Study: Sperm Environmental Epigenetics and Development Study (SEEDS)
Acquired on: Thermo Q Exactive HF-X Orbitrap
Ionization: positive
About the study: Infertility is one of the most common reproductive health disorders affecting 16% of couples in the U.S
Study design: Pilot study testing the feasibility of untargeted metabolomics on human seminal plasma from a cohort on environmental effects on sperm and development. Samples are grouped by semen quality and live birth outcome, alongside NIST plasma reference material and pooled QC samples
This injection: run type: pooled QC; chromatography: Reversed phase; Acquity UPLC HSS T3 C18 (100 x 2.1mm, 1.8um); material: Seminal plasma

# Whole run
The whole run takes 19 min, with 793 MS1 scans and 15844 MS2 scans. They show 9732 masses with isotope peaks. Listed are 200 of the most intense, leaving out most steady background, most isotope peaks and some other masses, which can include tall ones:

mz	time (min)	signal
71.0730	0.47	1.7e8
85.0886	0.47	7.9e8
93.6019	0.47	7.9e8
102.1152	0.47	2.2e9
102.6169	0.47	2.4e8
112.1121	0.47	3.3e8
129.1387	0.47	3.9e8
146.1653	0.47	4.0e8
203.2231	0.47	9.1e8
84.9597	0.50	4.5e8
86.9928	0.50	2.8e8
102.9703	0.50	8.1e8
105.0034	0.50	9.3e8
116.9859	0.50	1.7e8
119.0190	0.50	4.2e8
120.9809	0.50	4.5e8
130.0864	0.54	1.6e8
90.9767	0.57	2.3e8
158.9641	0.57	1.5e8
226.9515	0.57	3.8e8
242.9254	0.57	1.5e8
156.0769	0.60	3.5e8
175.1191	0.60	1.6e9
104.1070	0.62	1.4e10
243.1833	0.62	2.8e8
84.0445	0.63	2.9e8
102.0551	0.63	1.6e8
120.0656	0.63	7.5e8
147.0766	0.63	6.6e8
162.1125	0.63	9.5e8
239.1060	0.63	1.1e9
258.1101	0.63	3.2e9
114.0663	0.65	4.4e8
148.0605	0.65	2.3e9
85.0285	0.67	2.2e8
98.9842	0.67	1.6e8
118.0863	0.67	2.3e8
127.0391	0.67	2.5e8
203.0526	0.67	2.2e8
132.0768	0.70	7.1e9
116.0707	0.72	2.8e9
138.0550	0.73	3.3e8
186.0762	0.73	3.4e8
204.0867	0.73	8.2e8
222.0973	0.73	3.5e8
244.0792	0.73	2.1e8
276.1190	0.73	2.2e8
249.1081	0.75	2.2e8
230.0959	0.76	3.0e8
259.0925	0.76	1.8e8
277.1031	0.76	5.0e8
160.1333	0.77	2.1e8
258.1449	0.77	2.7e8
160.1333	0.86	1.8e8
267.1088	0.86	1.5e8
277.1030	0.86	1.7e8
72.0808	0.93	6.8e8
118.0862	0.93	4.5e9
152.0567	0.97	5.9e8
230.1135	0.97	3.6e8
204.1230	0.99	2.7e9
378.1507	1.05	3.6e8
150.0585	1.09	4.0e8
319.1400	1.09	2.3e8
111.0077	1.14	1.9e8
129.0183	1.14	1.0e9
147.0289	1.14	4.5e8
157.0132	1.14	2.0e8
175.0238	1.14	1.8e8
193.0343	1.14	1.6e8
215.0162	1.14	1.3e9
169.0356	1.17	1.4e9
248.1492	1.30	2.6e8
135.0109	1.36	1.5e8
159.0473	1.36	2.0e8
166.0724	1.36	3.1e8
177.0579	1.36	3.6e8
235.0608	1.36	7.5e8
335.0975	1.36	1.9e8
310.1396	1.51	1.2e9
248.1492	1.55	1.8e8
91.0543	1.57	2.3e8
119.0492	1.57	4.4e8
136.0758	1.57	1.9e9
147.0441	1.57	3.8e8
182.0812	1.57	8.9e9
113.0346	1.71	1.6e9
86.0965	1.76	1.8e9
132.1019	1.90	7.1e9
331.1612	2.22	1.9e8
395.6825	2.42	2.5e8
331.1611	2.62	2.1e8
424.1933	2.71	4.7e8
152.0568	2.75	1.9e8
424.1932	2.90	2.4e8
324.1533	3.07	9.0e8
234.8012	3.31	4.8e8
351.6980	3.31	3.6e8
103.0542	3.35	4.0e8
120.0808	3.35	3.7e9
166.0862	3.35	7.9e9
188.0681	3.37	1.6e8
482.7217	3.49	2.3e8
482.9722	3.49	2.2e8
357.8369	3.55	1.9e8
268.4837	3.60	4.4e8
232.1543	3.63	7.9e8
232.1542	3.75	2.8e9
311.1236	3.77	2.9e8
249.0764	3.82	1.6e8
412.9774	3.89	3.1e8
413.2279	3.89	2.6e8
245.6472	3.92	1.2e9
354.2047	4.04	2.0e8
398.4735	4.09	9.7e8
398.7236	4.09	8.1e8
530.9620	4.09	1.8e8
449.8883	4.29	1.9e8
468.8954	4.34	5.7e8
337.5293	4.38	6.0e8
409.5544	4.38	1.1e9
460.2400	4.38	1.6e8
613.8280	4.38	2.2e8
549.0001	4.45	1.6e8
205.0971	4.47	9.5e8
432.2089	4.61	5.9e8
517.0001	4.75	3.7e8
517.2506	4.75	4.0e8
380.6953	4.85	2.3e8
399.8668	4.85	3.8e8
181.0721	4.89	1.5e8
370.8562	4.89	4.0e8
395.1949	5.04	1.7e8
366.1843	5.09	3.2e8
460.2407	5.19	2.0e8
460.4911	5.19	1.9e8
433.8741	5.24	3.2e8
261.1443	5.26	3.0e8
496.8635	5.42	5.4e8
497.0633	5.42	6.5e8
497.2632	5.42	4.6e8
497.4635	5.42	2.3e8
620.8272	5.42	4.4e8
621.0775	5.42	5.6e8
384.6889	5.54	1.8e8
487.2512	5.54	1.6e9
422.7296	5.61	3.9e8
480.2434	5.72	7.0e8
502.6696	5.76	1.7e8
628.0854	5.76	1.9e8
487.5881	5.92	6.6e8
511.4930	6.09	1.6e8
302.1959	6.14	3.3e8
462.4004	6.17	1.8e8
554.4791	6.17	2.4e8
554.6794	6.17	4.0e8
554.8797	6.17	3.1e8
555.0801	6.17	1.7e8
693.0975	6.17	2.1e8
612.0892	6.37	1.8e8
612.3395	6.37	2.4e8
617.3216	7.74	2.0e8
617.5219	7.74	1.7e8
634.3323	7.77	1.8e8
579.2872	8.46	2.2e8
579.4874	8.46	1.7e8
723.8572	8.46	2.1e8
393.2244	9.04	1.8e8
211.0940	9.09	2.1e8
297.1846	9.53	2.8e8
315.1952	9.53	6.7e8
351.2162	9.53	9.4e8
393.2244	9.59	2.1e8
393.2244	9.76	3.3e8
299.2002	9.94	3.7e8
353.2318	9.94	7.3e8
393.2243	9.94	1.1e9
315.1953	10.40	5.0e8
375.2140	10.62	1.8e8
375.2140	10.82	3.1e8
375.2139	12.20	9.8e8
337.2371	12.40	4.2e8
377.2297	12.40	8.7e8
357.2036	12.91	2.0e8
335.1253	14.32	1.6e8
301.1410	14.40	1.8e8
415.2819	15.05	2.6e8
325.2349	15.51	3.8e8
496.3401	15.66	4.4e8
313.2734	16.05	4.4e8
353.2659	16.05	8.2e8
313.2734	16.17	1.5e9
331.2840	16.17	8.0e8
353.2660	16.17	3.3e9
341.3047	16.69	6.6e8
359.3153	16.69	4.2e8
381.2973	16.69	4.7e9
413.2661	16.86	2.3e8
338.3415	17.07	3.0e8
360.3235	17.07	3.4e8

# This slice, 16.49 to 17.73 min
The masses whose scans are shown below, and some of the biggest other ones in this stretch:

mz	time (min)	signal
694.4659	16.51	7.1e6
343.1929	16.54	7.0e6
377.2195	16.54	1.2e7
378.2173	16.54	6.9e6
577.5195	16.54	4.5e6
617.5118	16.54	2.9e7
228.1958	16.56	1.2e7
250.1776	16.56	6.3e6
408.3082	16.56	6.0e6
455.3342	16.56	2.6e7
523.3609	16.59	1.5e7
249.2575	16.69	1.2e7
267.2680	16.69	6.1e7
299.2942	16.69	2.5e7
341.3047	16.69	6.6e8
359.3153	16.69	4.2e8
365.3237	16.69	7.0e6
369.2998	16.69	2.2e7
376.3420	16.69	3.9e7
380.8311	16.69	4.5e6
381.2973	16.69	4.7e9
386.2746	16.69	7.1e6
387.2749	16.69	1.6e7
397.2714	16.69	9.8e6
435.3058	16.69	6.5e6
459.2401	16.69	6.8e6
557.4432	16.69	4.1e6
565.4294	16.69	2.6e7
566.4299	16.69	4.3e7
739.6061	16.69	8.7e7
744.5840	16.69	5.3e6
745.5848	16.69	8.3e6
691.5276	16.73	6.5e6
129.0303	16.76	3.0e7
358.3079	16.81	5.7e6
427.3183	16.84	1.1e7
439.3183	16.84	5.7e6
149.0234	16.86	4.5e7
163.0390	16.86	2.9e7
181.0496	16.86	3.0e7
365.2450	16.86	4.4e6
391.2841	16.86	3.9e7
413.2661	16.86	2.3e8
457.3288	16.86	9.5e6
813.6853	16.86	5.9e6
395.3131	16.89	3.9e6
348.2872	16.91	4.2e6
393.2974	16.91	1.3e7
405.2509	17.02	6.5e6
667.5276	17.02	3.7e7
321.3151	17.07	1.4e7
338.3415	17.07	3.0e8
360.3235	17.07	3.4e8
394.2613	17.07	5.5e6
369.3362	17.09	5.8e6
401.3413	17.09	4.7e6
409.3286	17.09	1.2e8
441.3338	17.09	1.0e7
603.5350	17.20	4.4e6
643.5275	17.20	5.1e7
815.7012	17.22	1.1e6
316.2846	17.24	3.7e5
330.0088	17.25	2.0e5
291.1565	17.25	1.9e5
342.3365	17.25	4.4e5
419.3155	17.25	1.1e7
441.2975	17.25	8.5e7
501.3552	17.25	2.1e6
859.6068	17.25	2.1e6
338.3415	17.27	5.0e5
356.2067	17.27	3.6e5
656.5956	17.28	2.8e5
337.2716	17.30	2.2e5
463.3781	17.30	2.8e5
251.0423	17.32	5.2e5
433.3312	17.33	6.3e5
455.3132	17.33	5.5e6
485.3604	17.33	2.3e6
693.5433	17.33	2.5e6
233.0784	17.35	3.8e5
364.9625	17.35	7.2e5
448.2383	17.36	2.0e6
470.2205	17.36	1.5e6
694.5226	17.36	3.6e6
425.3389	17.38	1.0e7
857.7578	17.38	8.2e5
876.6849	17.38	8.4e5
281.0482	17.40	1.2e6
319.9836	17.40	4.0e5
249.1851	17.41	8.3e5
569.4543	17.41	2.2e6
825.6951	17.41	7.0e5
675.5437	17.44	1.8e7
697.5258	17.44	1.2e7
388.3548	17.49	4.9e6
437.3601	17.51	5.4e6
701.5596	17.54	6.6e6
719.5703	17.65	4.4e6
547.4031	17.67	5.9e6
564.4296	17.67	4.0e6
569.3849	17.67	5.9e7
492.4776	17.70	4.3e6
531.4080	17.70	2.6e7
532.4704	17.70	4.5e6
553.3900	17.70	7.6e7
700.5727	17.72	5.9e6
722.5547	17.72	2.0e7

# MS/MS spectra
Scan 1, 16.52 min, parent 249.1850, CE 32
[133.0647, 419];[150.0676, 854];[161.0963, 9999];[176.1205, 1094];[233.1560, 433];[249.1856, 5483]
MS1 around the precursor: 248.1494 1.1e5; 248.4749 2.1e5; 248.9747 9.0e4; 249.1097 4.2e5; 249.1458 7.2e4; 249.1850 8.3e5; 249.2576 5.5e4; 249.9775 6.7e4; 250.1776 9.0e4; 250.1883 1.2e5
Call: Likely formula C16H24O2 ([M+H]+, ion C16H25O2+). Estimated probability 0.81. The spectrum may be mixed.
Peak assignments:
  133.0647 C9H9O+
  161.0963 C11H13O+
  176.1205 C12H16O+•
  249.1856 C16H25O2+ (precursor)

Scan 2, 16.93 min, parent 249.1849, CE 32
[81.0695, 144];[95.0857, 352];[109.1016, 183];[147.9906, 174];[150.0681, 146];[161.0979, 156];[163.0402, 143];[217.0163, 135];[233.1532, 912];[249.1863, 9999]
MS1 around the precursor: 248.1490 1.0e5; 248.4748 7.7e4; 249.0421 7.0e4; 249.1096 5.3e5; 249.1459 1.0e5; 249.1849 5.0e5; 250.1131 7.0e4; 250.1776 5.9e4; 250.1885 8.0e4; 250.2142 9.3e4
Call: Composition C16H25O2+; not identified further. Estimated probability 0.94.
Peak assignments:
  81.0695 C6H9+
  95.0857 C7H11+
  109.1016 C8H13+
  150.0681 C9H10O2+•
  233.1532 C15H21O2+
  249.1863 C16H25O2+ (precursor)

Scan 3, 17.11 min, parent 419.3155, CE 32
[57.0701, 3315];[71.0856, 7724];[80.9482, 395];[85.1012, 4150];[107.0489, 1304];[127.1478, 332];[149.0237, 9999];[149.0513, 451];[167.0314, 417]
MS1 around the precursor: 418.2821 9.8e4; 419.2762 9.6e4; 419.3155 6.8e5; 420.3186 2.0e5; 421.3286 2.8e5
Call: Level 4: C26H42O4 | [M+H]+.
Peak assignments:
  57.0701 C4H9+
  71.0856 C5H11+
  85.1012 C6H13+
  107.0489 C7H7O+
  149.0237 C8H5O3+

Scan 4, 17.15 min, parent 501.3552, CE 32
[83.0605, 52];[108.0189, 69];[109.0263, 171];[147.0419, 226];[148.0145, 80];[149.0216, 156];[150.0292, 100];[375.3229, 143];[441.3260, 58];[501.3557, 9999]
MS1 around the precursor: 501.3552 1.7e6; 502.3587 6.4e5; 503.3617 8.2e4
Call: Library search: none. Formula candidates: C27H45N6O3+ 0.11. Low-mass fragments fit 108.0189 C4H2N3O+, 83.0605 C4H7N2+.

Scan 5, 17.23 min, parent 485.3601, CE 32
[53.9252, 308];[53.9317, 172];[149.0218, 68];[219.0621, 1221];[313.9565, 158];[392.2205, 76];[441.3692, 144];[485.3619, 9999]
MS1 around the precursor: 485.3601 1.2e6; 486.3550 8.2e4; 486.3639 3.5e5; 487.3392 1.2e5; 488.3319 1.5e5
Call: Best ion formula, uncertain: C29H50NaO4+. Estimated probability 0.65.
Peak assignments:
  149.0218 C6H6NaO3+
  219.0621 C10H12NaO4+
  441.3692 C28H50NaO2+
  485.3619 C29H50NaO4+ (precursor)
Ranked candidates for C29H50O4 [M+Na]+:
  Alpha-Tocospiro A, CC(=O)C1(O)C(C)=C(C)C(=O)C12CCC(C)(CCCC(C)CCCC(C)CCCC(C)C)O2 35%
  CC1=C2CCC(C)(CCCC(C)CCCC(C)CCCC(C)C)OC23OC3(C)C(C)(O)C1=O 13%
  CC1=C(C)C2(OO)OC(C)(CCCC(C)CCCC(C)CCCC(C)C)CCC2=C(C)C1=O 4%
  CC(=O)C12OC(C)(CCCC(C)CCCC(C)CCCC(C)C)CCC1(O)C(=O)C(C)=C2C 3%
  not listed 45%

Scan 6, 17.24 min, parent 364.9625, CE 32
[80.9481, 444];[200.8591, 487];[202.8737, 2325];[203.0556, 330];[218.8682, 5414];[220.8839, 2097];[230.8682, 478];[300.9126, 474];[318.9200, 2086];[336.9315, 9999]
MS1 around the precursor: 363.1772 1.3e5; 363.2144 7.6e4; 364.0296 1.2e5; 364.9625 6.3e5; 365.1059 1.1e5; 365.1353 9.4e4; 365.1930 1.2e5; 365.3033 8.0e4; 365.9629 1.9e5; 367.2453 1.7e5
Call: Likely inorganic or metal-containing ion. Estimated probability 0.80.

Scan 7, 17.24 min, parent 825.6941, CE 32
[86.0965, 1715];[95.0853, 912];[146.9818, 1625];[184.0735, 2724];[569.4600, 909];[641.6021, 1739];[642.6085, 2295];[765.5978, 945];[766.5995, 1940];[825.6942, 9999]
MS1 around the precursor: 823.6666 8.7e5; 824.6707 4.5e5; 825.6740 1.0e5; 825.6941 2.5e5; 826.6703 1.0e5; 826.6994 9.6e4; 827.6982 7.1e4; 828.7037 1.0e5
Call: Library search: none. No formula scored well. Low-mass fragments fit 95.0853 C7H11+, 86.0965 C5H12N+.

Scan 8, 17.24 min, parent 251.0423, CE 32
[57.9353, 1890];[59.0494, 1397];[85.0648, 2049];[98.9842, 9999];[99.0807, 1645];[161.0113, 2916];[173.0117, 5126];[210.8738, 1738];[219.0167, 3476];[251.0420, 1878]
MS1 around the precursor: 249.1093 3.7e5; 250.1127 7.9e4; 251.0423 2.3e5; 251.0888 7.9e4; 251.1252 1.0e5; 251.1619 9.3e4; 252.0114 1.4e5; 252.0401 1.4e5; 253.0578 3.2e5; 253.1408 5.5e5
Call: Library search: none. Formula candidates: C7H12N2O6P+ 0.10. Neutral losses: CH4O to 219.0167. Low-mass fragments fit 99.0807 C6H11O+, 85.0648 C5H9O+, 59.0494 C3H7O+. The spectrum may be mixed.

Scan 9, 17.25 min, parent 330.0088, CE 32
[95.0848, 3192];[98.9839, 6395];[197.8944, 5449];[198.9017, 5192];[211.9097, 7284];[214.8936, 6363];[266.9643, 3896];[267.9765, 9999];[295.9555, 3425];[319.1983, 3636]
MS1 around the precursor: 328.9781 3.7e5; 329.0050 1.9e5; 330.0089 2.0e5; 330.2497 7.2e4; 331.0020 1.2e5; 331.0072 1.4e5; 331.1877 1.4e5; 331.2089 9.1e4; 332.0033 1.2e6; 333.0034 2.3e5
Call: Likely inorganic or metal-containing ion. Estimated probability 0.80.

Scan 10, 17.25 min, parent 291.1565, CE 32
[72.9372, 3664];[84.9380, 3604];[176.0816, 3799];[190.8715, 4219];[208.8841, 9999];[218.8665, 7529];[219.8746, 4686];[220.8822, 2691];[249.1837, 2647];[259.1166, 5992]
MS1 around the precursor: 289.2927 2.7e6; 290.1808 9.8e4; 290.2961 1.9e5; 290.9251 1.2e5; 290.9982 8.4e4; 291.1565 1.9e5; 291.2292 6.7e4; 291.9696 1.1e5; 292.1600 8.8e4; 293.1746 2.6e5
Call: Likely inorganic or metal-containing ion. Estimated probability 0.80. The spectrum may be mixed.

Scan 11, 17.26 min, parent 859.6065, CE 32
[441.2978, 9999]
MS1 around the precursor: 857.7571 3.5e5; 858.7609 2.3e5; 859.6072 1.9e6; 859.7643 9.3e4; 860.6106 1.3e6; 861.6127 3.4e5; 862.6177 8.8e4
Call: Appears at about the same time as scan 3, and together they fit one molecule, C26H42O4, as [M+H]+ there and [2M+Na]+ here. That would make the ion C52H84NaO8+.
Peak assignments:
  441.2978 C26H42NaO4+

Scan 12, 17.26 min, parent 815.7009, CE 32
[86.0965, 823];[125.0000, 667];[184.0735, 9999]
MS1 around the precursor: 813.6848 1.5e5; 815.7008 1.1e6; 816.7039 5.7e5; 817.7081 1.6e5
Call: Lipid: SM 42:1;O2 (C47H95N2O6P, [M+H]+).
Peak assignments:
  86.0965 C5H12N+
  125.0000 C2H6O4P+
  184.0735 C5H15NO4P+

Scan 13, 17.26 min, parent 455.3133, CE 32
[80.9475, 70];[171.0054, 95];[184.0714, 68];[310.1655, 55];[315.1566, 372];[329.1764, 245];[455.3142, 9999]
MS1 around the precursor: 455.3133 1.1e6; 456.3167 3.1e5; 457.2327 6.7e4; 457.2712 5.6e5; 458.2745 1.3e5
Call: [M+Na]+ of C27H44O4; a weak lead is 2-O-decyl 1-O-nonyl benzene-1,2-dicarboxylate, CCCCCCCCCCOC(=O)c1ccccc1C(=O)OCCCCCCCCC or something close to it. Estimated probability 0.51. Class: Benzene and substituted derivatives.
Peak assignments:
  315.1566 C17H24NaO4+
  455.3142 C27H44NaO4+ (precursor)
Ranked candidates for C27H44O4 [M+Na]+:
  2-O-decyl 1-O-nonyl benzene-1,2-dicarboxylate, CCCCCCCCCCOC(=O)c1ccccc1C(=O)OCCCCCCCCC 36%
  CC(C)CCCCCCCOC(=O)c1ccccc1C(=O)OCCCCCCC(C)C 10%
  2-O-(8-methylnonyl) 1-O-nonyl benzene-1,2-dicarboxylate, CCCCCCCCCOC(=O)c1ccccc1C(=O)OCCCCCCCC(C)C 6%
  1-O-decyl 2-O-(7-methyloctyl) benzene-1,2-dicarboxylate, CCCCCCCCCCOC(=O)c1ccccc1C(=O)OCCCCCCC(C)C 4%
  not listed 44%

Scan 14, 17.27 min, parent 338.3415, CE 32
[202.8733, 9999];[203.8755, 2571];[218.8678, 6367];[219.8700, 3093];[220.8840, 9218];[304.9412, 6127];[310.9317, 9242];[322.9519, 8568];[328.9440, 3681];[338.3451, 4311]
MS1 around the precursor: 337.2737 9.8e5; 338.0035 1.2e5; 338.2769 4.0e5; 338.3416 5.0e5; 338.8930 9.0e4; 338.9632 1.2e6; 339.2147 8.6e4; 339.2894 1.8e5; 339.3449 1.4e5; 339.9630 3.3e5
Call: Best ion formula, uncertain: C22H44NO+. Much of the strong signal is not assigned to this ion. The spectrum may be mixed.

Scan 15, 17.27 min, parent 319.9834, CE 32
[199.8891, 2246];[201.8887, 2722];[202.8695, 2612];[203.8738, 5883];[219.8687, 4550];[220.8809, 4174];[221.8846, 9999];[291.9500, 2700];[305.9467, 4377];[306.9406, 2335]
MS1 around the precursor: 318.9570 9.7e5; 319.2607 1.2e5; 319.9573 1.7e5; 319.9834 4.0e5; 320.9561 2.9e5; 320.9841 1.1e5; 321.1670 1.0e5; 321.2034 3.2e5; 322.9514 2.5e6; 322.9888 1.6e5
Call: Likely inorganic or metal-containing ion. Estimated probability 0.80.

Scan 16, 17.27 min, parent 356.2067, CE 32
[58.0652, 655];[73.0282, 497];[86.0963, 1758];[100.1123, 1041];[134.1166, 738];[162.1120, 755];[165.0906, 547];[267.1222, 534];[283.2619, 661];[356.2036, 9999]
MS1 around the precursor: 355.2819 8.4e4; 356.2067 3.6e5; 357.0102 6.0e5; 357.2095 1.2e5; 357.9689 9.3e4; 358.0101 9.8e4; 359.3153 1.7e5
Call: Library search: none. Formula candidates: C18H30NO6+ 0.62. Under C18H30NO6+: fragments: 267.1222 C14H19O5+, 165.0906 C10H13O2+, 162.1120 C7H16NO3+, 100.1123 C6H14N+, 86.0963 C5H12N+, 73.0282 C3H5O2+, 58.0652 C3H8N+.

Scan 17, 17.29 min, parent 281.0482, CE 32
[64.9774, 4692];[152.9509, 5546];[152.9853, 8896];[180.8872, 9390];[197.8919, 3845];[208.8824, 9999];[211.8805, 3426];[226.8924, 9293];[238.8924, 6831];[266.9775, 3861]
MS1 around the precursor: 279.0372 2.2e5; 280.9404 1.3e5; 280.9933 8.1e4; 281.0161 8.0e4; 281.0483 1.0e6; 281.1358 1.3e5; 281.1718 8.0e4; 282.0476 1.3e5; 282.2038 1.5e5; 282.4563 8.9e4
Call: Likely inorganic or metal-containing ion. Estimated probability 0.80.

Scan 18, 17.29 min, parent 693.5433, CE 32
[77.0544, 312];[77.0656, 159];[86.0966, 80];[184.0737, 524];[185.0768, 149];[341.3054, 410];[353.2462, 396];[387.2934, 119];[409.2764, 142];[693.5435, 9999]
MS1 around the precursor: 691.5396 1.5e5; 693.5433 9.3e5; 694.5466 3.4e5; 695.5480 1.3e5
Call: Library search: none. No formula scored well. Low-mass fragments fit 86.0966 C5H12N+.

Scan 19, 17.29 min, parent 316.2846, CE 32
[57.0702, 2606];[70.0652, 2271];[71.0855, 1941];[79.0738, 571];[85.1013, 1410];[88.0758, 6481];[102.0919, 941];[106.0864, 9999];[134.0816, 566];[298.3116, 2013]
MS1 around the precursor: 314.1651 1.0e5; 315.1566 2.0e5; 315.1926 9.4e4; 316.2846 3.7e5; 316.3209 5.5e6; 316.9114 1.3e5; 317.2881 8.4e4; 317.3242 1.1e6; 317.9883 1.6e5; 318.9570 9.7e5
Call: Composition C18H38NO3+; not identified further. Estimated probability 1.00.
Peak assignments:
  57.0702 C4H9+
  70.0652 C4H8N+
  71.0855 C5H11+
  85.1013 C6H13+
  88.0758 C4H10NO+
  102.0919 C5H12NO+
  106.0864 C4H12NO2+
  134.0816 C5H12NO3+
Ranked candidates for C18H37NO3 [M+H]+:
  N,N-bis(2-hydroxyethyl)tetradecanamide, CCCCCCCCCCCCCC(=O)N(CCO)CCO 25%
  not listed 75%

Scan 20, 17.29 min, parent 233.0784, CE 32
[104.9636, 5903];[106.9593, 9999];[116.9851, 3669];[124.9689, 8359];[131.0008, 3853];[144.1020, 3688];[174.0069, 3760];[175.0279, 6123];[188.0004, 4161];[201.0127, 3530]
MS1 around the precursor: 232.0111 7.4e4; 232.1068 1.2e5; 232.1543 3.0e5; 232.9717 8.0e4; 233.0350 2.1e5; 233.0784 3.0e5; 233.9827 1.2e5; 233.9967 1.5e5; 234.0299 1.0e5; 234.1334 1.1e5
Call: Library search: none. No formula scored well. Low-mass fragments fit 144.1020 C7H14NO2+. The spectrum may be mixed.

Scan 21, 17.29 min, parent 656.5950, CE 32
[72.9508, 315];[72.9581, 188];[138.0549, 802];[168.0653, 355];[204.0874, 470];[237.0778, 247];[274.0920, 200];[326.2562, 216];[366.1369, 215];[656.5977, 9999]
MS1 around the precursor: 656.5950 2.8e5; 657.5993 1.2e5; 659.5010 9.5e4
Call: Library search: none. No formula scored well. Low-mass fragments fit 168.0653 C8H10NO3+, 138.0549 C7H8NO2+.

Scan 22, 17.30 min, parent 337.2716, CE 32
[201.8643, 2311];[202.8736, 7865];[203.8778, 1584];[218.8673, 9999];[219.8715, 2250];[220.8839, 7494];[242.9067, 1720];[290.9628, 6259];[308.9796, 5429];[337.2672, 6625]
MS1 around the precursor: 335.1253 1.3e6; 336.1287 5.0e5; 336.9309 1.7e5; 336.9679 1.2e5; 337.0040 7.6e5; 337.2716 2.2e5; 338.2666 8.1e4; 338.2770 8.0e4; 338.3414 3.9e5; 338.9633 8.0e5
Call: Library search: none. No formula scored well. The spectrum may be mixed.

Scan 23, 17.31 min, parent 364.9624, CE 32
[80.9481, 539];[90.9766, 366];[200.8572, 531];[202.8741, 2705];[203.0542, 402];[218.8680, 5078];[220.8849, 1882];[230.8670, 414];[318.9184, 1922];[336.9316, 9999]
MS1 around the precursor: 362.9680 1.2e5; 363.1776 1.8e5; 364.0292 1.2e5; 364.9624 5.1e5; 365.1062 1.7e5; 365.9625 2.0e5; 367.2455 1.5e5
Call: Likely inorganic or metal-containing ion. Estimated probability 0.80.

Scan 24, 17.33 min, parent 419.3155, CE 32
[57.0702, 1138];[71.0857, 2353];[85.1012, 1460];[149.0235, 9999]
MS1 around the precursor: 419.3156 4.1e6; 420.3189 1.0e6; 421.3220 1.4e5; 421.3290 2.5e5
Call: Level 4: C26H42O4 | [M+H]+.
Peak assignments:
  57.0702 C4H9+
  71.0857 C5H11+
  85.1012 C6H13+
  149.0235 C8H5O3+

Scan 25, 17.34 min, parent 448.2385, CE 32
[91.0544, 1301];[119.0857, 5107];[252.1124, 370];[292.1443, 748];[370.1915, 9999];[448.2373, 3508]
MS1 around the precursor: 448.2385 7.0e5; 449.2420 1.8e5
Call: C30H29N3O, seen as [M+H]+. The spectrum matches 2-(2H-Benzotriazol-2-yl)-4,6-bis(1-methyl-1-phenylethyl)phenol, CC(C)(c1ccccc1)c1cc(-n2nc3ccccc3n2)c(O)c(C(C)(C)c2ccccc2)c1 (MSI level 2).
Peak assignments:
  91.0544 C7H7+
  119.0857 C9H11+ from *C(C)(C)c1ccccc1
  252.1124 C15H14N3O+
  292.1443 C18H18N3O+
  370.1915 C24H24N3O+
  448.2373 C30H30N3O+ (precursor)

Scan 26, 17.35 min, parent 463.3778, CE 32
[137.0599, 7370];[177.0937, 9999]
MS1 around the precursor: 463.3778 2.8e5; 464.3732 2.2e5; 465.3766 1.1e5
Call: Best ion formula, uncertain: C29H51O4+. A better scan would help confirm this.

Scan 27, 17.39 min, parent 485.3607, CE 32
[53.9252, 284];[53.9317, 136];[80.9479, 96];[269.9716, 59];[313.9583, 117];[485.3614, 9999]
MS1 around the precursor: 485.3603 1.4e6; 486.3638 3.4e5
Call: Best ion formula, uncertain: C29H50NaO4+. Another ion of the same compound would help confirm this.

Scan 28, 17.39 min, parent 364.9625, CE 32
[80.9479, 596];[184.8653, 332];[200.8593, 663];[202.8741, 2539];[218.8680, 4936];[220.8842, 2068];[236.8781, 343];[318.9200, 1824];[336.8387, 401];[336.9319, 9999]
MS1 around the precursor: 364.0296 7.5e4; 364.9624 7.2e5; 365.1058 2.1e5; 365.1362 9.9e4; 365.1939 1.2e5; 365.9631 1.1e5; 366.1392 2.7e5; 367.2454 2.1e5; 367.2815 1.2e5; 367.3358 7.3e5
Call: Likely inorganic or metal-containing ion. Estimated probability 0.80.

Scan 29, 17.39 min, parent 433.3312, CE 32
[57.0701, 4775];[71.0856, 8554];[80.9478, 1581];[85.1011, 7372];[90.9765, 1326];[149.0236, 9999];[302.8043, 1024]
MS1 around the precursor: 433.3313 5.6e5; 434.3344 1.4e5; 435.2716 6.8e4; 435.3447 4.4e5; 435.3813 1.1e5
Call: Elutes with scan 13, and the two masses fit one molecule, C27H44O4, as [M+Na]+ there and [M+H]+ here. The ion is then C27H45O4+.
Peak assignments:
  57.0701 C4H9+
  71.0856 C5H11+
  85.1011 C6H13+
  149.0236 C8H5O3+
Ranked candidates for C27H44O4 [M+H]+:
  CC(C)CCCCCCCOC(=O)c1ccccc1C(=O)OCCCCCCC(C)C 14%
  2-O-decyl 1-O-nonyl benzene-1,2-dicarboxylate, CCCCCCCCCCOC(=O)c1ccccc1C(=O)OCCCCCCCCC 9%
  not listed 77%

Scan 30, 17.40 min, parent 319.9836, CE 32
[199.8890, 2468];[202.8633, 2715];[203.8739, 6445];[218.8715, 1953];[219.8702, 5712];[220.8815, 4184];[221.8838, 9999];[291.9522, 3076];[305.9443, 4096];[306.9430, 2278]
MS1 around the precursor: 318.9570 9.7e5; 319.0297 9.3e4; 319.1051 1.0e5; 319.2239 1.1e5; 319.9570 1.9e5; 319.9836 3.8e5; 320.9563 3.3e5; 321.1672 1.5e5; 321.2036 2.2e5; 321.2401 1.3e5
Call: Likely inorganic or metal-containing ion. Estimated probability 0.80.

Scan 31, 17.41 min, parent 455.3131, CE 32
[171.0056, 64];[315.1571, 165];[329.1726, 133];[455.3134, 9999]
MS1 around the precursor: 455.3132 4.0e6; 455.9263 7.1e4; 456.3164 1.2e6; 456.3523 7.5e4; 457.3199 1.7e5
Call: Likely formula C27H44O4 ([M+Na]+, ion C27H44NaO4+). Estimated probability 0.94. Class: Benzene and substituted derivatives.
Peak assignments:
  315.1571 C17H24NaO4+
  329.1726 C18H26NaO4+
  455.3134 C27H44NaO4+ (precursor)
Ranked candidates for C27H44O4 [M+Na]+:
  2-O-decyl 1-O-nonyl benzene-1,2-dicarboxylate, CCCCCCCCCCOC(=O)c1ccccc1C(=O)OCCCCCCCCC 29%
  CC(C)CCCCCCCOC(=O)c1ccccc1C(=O)OCCCCCCC(C)C 9%
  2-O-(8-methylnonyl) 1-O-nonyl benzene-1,2-dicarboxylate, CCCCCCCCCOC(=O)c1ccccc1C(=O)OCCCCCCCC(C)C 8%
  1-O-decyl 2-O-(7-methyloctyl) benzene-1,2-dicarboxylate, CCCCCCCCCCOC(=O)c1ccccc1C(=O)OCCCCCCC(C)C 5%
  not listed 49%

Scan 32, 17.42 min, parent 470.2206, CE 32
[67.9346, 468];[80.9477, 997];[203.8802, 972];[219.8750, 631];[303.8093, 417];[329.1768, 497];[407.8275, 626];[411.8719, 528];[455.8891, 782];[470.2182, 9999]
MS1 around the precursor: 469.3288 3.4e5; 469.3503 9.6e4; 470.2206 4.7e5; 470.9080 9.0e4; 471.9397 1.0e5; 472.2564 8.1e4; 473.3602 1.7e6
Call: Elutes with scan 25, and the two masses fit one molecule, C30H29N3O, as [M+H]+ there and [M+Na]+ here. The ion is then C30H29N3NaO+.

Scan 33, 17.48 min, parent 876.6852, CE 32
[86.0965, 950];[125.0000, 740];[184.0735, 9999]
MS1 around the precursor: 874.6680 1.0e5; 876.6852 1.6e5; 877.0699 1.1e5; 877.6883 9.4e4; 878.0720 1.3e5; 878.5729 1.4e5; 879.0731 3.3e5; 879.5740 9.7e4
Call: ether phosphatidylcholine; PC O-44:6; C52H94NO7P; [M+H]+. Sum composition; the individual chains are not resolved.
Peak assignments:
  86.0965 C5H12N+
  125.0000 C2H6O4P+
  184.0735 C5H15NO4P+

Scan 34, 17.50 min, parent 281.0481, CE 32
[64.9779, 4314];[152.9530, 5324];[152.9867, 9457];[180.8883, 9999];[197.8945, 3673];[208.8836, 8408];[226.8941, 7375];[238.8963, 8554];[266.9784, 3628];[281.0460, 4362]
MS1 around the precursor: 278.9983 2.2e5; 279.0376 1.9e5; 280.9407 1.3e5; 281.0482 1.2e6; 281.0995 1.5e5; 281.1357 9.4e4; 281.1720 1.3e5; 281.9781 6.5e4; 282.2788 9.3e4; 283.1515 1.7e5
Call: Likely inorganic or metal-containing ion. Estimated probability 0.80.

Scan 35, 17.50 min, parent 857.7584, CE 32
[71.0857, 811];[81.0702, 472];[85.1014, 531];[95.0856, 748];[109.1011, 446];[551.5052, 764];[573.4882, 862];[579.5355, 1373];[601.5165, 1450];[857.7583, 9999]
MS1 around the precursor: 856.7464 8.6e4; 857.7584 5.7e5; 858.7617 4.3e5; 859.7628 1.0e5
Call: Best ion formula, uncertain: C53H102NaO6+.
Peak assignments:
  71.0857 C5H11+
  81.0702 C6H9+
  85.1014 C6H13+
  95.0856 C7H11+
  109.1011 C8H13+
  551.5052 C35H67O4+
  579.5355 C37H71O4+
  601.5165 C37H70NaO4+
  857.7583 C53H102NaO6+ (precursor)

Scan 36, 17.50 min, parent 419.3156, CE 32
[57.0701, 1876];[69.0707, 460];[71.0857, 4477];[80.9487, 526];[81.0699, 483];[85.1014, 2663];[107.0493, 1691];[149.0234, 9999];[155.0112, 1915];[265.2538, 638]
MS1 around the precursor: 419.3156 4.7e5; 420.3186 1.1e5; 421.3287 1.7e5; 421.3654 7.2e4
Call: Ion C26H43O4+; neutral C26H42O4, RDBE 6; structure open.
Peak assignments:
  57.0701 C4H9+
  69.0707 C5H9+
  71.0857 C5H11+
  81.0699 C6H9+
  85.1014 C6H13+
  107.0493 C7H7O+
  149.0234 C8H5O3+
  265.2538 C18H33O+

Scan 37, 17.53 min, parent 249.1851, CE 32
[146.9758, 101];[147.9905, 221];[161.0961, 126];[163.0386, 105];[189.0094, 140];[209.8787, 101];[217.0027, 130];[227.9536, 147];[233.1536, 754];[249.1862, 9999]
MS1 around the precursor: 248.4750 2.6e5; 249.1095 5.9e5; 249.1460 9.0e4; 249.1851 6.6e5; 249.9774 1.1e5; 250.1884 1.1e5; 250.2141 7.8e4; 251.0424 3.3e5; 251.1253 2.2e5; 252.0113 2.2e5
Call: Composition C16H25O2+; not identified further. A better scan would help confirm this. The spectrum may be mixed.

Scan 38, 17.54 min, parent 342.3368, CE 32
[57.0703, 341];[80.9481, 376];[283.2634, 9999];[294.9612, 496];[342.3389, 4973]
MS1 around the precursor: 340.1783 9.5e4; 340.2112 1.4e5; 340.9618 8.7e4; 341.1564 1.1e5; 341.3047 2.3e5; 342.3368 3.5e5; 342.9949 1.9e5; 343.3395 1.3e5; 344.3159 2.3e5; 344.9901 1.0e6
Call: Likely formula C21H44NO2 ([M]+, ion C21H44NO2+). Estimated probability 0.93. Class: Organonitrogen compounds.
Peak assignments:
  283.2634 C18H35O2+
  342.3389 C21H44NO2+ (precursor)
Ranked candidates for C21H44NO2 [M]+:
  hexadecanoylcholine, CCCCCCCCCCCCCCCC(=O)OCC[N+](C)(C)C 53%
  not listed 47%

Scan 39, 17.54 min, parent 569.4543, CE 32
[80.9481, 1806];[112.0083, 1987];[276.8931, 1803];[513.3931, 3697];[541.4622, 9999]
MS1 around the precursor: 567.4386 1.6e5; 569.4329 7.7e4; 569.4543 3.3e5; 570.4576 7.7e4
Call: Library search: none. Formula candidates: C37H61O4+ 0.09. Neutral losses: C4H8 to 513.3931.

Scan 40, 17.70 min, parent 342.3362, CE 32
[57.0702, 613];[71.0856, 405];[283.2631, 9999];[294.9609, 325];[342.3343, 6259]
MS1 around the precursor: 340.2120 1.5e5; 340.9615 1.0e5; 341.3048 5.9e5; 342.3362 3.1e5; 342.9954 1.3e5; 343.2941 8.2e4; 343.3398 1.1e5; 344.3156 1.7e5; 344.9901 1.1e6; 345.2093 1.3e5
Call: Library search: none. Formula candidates: C21H44NO2+ 0.89. The first would be C21H43NO2 as [M+H]+. Under C21H44NO2+: assigned ions: 283.2631 C18H35O2+, 71.0856 C5H11+, 57.0702 C4H9+. Neutral losses: C3H9N to 283.2631.

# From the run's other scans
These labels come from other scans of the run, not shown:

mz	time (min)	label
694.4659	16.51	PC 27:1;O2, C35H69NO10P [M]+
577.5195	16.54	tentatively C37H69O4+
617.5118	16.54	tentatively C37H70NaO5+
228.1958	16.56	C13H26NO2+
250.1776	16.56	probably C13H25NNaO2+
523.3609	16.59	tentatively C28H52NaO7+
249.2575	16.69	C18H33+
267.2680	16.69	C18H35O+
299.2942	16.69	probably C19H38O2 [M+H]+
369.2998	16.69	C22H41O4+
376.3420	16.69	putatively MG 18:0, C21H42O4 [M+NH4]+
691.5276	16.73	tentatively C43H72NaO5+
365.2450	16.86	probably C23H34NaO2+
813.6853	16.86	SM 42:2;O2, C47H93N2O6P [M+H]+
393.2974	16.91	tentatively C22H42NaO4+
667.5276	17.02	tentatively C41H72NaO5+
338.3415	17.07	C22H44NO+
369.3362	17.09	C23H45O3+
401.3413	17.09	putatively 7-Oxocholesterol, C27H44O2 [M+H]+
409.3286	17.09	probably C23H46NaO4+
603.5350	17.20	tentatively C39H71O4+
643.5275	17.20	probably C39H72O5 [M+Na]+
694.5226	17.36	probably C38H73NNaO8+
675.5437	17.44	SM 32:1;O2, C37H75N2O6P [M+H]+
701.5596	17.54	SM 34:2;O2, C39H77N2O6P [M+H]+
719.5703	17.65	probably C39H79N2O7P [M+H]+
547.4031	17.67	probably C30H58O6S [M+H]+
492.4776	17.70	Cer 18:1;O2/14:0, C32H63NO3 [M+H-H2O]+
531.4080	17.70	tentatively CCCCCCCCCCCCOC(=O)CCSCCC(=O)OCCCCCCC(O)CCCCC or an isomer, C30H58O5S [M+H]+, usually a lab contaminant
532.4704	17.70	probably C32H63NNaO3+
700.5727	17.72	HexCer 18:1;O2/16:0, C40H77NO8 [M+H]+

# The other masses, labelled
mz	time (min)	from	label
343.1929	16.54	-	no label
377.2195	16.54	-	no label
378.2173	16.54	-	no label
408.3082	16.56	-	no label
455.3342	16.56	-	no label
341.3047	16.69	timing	probably [M+H-H2O]+ of the molecule that gives 376.3420 (putatively MG 18:0)
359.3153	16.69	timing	probably [M+H]+ of the molecule that gives 376.3420 (putatively MG 18:0)
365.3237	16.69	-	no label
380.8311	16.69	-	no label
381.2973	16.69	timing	probably [M+Na]+ of the molecule that gives 376.3420 (putatively MG 18:0)
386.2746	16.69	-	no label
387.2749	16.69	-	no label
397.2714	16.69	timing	probably [M+K]+ of the molecule that gives 376.3420 (putatively MG 18:0)
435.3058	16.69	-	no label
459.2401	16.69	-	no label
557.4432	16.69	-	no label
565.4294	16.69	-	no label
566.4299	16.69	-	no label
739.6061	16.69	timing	probably [2M+Na]+ of the molecule that gives 376.3420 (putatively MG 18:0)
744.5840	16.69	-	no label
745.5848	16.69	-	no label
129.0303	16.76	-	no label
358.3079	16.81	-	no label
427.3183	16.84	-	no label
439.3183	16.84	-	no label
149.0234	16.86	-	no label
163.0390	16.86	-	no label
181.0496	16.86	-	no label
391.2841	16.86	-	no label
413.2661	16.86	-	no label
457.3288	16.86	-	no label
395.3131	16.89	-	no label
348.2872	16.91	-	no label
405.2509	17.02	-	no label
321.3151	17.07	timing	probably [M+H-NH3]+ of the molecule that gives 338.3415 (C22H43NO)
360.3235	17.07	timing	probably [M+Na]+ of the molecule that gives 338.3415 (C22H43NO)
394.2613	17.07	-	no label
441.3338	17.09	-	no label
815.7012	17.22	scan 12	SM 42:1;O2, C47H95N2O6P [M+H]+
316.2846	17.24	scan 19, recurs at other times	C18H38NO3+ (perhaps background, or a peak's tail)
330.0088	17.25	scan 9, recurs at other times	probably an inorganic or metal-containing ion (perhaps background, or a peak's tail)
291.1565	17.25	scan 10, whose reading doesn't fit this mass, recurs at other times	no label (perhaps background, or a peak's tail)
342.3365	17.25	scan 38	probably C21H44NO2 [M]+
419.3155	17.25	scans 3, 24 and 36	probably C26H42O4 [M+H]+
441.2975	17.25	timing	probably [M+Na]+ of the molecule that gives 419.3155 (C26H42O4)
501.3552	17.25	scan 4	no label
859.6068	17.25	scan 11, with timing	probably [2M+Na]+ of the molecule that gives 419.3155 (C26H42O4)
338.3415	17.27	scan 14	tentatively C22H44NO+ (the spectrum may be mixed)
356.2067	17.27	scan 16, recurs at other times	no label (perhaps background, or a peak's tail)
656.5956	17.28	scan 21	no label
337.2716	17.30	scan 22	no label
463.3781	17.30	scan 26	tentatively C29H51O4+
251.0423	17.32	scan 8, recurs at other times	no label (perhaps background, or a peak's tail)
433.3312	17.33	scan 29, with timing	probably [M+H]+ of the molecule that gives 455.3132 (C27H44O4), usually a lab contaminant
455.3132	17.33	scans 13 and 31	tentatively 2-O-decyl 1-O-nonyl benzene-1,2-dicarboxylate or an isomer, C27H44O4 [M+Na]+, usually a lab contaminant
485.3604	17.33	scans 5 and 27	tentatively C29H50NaO4+
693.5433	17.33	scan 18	no label
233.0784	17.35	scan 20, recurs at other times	no label (perhaps background, or a peak's tail)
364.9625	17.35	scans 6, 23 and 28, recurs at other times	probably an inorganic or metal-containing ion (perhaps background, or a peak's tail)
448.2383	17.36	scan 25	putatively 2-(2H-Benzotriazol-2-yl)-4,6-bis(1-methyl-1-phenylethyl)phenol, C30H29N3O [M+H]+, usually a lab contaminant
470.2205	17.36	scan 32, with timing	probably [M+Na]+ of the molecule that gives 448.2383 (C30H29N3O), usually a lab contaminant
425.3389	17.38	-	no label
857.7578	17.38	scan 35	tentatively C53H102NaO6+
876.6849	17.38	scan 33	PC O-44:6, C52H94NO7P [M+H]+
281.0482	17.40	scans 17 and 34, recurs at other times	probably an inorganic or metal-containing ion (perhaps background, or a peak's tail)
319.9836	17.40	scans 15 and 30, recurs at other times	probably an inorganic or metal-containing ion (perhaps background, or a peak's tail)
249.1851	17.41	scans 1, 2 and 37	probably C16H24O2 [M+H]+ (the spectrum may be mixed)
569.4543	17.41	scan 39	no label
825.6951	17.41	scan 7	no label
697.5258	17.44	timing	probably [M+Na]+ of the molecule that gives 675.5437 (SM 32:1;O2)
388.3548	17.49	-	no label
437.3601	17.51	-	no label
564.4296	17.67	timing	probably [M+NH4]+ of the molecule that gives 547.4031 (C30H58O6S)
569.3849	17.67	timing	probably [M+Na]+ of the molecule that gives 547.4031 (C30H58O6S)
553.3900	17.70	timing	probably [M+Na]+ of the molecule that gives 531.4080 (tentatively CCCCCCCCCCCCOC(=O)CCSCCC(=O)OCCCCCCC(O)CCCCC or an isomer), usually a lab contaminant
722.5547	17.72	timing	probably [M+Na]+ of the molecule that gives 700.5727 (HexCer 18:1;O2/16:0)

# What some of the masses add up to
- At 16.69 min, 6 masses probably come from one molecule, putatively MG 18:0 (C21H42O4): 376.3420 [M+NH4]+, 359.3153 [M+H]+, 381.2973 [M+Na]+, 397.2714 [M+K]+, 341.3047 [M+H-H2O]+ and 739.6061 [2M+Na]+.
- At 17.07 min, 3 masses probably come from one molecule, C22H43NO: 338.3415 [M+H]+, 360.3235 [M+Na]+ and 321.3151 [M+H-NH3]+.
- At 17.25 min, 3 masses probably come from one molecule, C26H42O4: 419.3155 [M+H]+, 441.2975 [M+Na]+ and 859.6068 [2M+Na]+.
- At 17.33 min, 2 masses probably come from one molecule, tentatively 2-O-decyl 1-O-nonyl benzene-1,2-dicarboxylate or an isomer (C27H44O4), usually a lab contaminant: 455.3132 [M+Na]+ and 433.3312 [M+H]+.
- At 17.36 min, 2 masses probably come from one molecule, putatively 2-(2H-Benzotriazol-2-yl)-4,6-bis(1-methyl-1-phenylethyl)phenol (C30H29N3O), usually a lab contaminant: 448.2383 [M+H]+ and 470.2205 [M+Na]+.
- At 17.44 min, 2 masses probably come from one molecule, SM 32:1;O2 (C37H75N2O6P): 675.5437 [M+H]+ and 697.5258 [M+Na]+.
- At 17.67 min, 3 masses probably come from one molecule, C30H58O6S: 547.4031 [M+H]+, 569.3849 [M+Na]+ and 564.4296 [M+NH4]+.
- At 17.70 min, 2 masses probably come from one molecule, tentatively CCCCCCCCCCCCOC(=O)CCSCCC(=O)OCCCCCCC(O)CCCCC or an isomer (C30H58O5S), usually a lab contaminant: 531.4080 [M+H]+ and 553.3900 [M+Na]+.
- At 17.72 min, 2 masses probably come from one molecule, HexCer 18:1;O2/16:0 (C40H77NO8): 700.5727 [M+H]+ and 722.5547 [M+Na]+.